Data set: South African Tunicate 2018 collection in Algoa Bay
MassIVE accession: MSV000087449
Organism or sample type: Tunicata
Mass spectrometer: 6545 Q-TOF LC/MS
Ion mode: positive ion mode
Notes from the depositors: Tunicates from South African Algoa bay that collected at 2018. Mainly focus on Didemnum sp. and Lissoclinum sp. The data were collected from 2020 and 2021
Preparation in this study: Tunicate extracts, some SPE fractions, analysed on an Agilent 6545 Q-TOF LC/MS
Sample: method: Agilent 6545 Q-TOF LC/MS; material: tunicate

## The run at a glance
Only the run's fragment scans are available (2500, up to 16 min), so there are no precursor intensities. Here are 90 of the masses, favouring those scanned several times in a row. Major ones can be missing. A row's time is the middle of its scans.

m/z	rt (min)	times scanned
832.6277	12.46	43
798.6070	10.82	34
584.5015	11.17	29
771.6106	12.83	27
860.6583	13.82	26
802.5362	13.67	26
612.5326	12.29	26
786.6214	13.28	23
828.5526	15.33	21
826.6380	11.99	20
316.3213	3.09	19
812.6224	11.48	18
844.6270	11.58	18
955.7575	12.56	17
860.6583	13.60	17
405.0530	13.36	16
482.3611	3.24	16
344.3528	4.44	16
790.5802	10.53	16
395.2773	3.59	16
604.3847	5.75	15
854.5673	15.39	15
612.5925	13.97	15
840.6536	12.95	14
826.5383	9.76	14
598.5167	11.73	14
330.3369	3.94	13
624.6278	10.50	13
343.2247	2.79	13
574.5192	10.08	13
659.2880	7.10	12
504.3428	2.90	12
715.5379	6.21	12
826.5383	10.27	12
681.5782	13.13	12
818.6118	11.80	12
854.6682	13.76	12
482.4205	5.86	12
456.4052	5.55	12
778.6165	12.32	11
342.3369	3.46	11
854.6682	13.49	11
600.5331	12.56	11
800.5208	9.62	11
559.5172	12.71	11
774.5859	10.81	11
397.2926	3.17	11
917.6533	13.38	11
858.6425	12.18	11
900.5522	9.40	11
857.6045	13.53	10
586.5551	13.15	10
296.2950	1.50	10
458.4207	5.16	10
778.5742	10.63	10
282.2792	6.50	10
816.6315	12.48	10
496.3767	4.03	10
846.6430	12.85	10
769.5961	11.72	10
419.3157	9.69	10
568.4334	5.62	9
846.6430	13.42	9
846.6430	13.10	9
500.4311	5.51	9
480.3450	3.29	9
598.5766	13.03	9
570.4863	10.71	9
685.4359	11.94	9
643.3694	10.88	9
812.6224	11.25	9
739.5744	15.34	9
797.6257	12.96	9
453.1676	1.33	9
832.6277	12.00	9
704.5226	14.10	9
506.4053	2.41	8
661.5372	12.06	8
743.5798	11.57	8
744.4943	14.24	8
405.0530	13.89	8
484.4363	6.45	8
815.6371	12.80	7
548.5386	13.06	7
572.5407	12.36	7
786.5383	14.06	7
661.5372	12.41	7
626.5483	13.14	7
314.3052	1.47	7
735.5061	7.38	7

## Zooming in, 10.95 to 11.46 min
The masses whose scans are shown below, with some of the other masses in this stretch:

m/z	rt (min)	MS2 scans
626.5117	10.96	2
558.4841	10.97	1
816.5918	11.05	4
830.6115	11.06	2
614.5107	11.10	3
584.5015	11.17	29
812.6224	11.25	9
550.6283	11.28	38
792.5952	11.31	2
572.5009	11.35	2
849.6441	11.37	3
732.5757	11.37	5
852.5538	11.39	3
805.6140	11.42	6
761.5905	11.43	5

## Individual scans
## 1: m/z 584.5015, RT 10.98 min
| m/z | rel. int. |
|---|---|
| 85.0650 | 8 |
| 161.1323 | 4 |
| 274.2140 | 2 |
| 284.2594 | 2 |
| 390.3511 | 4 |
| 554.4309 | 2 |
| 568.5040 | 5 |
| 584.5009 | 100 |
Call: Small ions: 161.1323 C12H17+, 85.0650 C5H9O+. No confident formula. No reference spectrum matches.

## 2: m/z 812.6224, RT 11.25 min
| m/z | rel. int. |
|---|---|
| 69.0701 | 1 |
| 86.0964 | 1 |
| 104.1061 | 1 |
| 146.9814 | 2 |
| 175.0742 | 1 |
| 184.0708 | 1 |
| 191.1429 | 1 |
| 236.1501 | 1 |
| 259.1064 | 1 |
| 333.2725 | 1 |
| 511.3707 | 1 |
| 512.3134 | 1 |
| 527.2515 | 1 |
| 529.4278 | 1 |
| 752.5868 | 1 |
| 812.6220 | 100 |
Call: Best ion formula, uncertain: C44H87NNaO10+. A better scan would help confirm this.

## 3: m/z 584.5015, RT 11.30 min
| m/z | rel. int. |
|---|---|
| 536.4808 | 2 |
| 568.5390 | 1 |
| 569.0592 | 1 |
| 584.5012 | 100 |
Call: Composition C36H67NNaO3+; not identified further. This ion alone may not settle the call.

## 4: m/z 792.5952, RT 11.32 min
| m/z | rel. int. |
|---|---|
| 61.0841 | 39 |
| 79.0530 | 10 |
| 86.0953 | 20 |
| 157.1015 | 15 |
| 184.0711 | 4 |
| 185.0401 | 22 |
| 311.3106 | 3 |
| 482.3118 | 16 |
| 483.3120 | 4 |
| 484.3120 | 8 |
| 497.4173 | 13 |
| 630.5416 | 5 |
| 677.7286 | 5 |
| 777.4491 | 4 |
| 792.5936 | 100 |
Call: Precursor loses C6H10O5 to 630.5416. Small ions: 157.1015 C12H13+. No confident formula. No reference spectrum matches.

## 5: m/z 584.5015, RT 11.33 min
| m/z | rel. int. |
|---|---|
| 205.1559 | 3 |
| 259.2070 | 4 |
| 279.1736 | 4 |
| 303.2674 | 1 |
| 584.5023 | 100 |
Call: Best ion formula, uncertain: C36H67NNaO3+. This ion alone may not settle the call.

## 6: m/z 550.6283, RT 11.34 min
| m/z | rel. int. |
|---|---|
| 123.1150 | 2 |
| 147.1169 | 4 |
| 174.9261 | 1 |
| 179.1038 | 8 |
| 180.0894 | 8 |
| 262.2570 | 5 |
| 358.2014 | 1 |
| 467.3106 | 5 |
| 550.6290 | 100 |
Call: Best ion formula, uncertain: C38H80N+.

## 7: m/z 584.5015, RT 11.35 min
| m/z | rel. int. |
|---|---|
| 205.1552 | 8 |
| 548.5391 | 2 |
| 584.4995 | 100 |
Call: Likely the lipid Cer 36:3;O2 (C36H67NO3, [M+Na]+). This ion alone may not settle the call.
Peak assignments:
  m/z 205.1552 C12H22NaO+
  m/z 584.4995 C36H67NNaO3+ (precursor)

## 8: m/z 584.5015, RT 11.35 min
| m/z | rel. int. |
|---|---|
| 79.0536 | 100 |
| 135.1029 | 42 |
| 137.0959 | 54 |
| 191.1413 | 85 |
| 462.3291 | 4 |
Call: Likely the lipid Cer 36:3;O2 (C36H67NO3, [M+Na]+). This ion alone may not settle the call.
Peak assignments:
  m/z 79.0536 C6H7+
  m/z 137.0959 C9H13O+
  m/z 191.1413 C11H20NaO+

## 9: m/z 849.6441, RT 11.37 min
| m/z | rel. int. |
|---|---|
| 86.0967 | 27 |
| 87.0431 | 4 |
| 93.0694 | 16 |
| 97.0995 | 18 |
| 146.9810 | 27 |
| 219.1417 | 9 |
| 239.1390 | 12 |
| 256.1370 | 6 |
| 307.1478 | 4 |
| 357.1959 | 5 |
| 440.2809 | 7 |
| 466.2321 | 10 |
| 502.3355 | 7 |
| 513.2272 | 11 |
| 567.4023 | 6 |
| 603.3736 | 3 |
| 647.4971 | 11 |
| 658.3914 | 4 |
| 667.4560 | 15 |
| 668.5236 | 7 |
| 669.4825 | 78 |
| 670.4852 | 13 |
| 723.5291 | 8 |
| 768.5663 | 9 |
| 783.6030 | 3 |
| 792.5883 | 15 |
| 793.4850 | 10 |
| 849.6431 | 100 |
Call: Small ions: 93.0694 C7H9+, 86.0967 C5H12N+. Possible markers: 86.0967 (leucine or isoleucine immonium). No confident formula. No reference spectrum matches.

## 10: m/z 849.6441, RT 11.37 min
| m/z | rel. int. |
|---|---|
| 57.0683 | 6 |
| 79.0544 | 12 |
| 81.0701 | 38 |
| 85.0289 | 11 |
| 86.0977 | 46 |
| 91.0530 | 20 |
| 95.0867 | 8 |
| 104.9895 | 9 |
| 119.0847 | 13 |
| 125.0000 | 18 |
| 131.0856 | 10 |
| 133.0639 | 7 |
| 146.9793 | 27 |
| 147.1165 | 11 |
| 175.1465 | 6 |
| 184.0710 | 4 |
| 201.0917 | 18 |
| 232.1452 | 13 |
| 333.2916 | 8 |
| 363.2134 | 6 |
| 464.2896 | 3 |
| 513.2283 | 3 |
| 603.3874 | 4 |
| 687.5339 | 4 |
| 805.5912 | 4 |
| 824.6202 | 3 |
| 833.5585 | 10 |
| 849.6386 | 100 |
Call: Small ions: 147.1165 C11H15+, 131.0856 C10H11+, 119.0847 C9H11+, 85.0289 C4H5O2+, 81.0701 C6H9+, 79.0544 C6H7+. No confident formula. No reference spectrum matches.

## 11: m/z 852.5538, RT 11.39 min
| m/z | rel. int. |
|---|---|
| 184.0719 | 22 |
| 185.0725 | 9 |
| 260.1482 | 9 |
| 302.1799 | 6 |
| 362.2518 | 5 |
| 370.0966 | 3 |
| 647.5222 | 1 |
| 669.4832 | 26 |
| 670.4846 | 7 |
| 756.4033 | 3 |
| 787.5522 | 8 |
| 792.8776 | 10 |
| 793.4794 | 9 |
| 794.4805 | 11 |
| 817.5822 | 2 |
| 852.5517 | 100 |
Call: Likely the lipid PC 42:10;O (C50H80NO9P, [M+H-H2O]+). A better scan would help confirm this.
Peak assignments:
  m/z 260.1482 C12H22NO5+
  m/z 669.4832 C38H70O7P+
  m/z 793.4794 C47H70O8P+
  m/z 852.5517 C50H79NO8P+ (precursor)

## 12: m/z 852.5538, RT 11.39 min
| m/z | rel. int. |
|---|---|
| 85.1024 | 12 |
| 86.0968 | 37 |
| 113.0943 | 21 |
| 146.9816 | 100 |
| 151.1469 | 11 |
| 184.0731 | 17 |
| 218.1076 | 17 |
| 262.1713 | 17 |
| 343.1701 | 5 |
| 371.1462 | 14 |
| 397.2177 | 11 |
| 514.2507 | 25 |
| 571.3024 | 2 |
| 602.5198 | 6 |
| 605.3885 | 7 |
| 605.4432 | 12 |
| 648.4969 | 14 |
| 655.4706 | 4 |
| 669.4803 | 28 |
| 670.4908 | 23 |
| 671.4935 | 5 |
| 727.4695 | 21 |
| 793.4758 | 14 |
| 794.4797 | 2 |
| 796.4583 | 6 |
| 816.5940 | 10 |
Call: Best ion formula, uncertain: C50H79NO8P+. A better scan would help confirm this.
Peak assignments:
  m/z 86.0968 C5H12N+
  m/z 343.1701 C24H23O2+
  m/z 397.2177 C28H29O2+
  m/z 670.4908 C38H71O7P+•
  m/z 727.4695 C43H68O7P+
  m/z 793.4758 C47H70O8P+

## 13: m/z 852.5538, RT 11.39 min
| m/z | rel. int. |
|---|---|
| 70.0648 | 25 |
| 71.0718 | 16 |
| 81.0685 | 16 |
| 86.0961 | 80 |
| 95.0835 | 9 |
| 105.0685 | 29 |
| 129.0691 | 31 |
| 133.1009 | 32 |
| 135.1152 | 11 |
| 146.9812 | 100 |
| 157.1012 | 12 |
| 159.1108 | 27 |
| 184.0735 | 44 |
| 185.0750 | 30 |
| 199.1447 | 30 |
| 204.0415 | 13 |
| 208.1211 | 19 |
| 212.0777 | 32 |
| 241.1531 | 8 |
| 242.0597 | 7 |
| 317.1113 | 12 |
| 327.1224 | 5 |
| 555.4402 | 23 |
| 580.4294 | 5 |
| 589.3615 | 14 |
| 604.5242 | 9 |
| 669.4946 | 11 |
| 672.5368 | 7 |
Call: Best ion formula, uncertain: C50H79NO8P+.

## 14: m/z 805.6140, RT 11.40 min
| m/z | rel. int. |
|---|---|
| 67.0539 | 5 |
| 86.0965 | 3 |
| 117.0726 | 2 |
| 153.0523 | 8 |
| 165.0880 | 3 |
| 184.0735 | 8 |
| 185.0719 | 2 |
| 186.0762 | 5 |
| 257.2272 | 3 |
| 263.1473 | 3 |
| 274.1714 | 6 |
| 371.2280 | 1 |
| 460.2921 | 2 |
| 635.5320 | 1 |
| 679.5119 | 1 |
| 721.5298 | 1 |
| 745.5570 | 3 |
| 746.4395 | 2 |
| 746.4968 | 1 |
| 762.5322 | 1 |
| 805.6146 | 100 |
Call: Small ions: 86.0965 C5H12N+, 67.0539 C5H7+. No confident formula. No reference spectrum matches.

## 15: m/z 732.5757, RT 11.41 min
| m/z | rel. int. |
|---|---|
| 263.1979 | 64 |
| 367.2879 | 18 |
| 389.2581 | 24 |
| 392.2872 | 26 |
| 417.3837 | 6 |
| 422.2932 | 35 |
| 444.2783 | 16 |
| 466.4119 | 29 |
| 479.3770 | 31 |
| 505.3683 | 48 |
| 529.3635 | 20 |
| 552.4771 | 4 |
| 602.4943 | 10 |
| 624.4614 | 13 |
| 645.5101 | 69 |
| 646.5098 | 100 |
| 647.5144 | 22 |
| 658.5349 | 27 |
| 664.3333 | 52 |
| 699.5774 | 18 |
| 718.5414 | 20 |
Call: Best ion formula, uncertain: C42H79NNaO7+. This ion alone may not settle the call.

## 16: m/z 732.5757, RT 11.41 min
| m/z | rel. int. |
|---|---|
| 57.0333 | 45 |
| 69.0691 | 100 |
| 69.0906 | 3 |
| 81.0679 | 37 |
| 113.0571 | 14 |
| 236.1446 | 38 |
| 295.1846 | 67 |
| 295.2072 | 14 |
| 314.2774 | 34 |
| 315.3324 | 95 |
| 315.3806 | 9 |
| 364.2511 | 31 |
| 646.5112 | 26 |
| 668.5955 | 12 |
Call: Small ions: 69.0691 C5H9+, 57.0333 C3H5O+. No confident formula. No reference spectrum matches.

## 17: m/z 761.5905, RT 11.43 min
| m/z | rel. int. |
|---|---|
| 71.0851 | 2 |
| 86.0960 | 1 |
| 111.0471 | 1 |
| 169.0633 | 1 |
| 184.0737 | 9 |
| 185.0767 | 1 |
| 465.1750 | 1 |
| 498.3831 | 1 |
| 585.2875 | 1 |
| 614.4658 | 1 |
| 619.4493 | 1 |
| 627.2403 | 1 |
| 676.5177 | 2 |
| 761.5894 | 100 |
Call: Small ions: 86.0960 C5H12N+, 71.0851 C5H11+. No confident formula. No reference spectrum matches.

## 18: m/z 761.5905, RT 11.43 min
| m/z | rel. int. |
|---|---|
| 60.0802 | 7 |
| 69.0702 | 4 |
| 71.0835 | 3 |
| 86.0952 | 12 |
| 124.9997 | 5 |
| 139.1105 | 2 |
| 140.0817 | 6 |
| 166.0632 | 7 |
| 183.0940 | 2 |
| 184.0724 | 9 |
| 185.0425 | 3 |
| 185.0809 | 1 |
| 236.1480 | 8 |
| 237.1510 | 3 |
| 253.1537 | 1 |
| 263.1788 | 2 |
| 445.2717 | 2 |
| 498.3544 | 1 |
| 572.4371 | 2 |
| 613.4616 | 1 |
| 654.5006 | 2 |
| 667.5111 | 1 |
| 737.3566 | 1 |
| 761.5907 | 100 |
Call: Small ions: 140.0817 C6H10N3O+, 69.0702 C5H9+, 60.0802 C3H10N+. No confident formula. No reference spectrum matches.

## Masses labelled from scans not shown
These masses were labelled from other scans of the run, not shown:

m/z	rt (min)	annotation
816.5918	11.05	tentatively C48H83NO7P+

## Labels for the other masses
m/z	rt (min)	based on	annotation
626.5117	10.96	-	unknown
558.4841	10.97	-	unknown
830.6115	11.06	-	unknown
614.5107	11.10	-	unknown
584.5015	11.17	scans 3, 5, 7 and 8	likely Cer 36:3;O2, C36H67NO3 [M+Na]+
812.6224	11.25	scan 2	tentatively C44H87NNaO10+
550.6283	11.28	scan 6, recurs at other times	tentatively C38H80N+ (perhaps background, or a peak's tail)
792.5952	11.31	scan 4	unknown
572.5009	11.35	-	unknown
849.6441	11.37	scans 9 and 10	unknown
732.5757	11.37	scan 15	tentatively C42H79NNaO7+
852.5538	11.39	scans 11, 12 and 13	likely PC 42:10;O, C50H80NO9P [M+H-H2O]+
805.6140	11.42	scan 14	unknown
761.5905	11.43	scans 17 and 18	unknown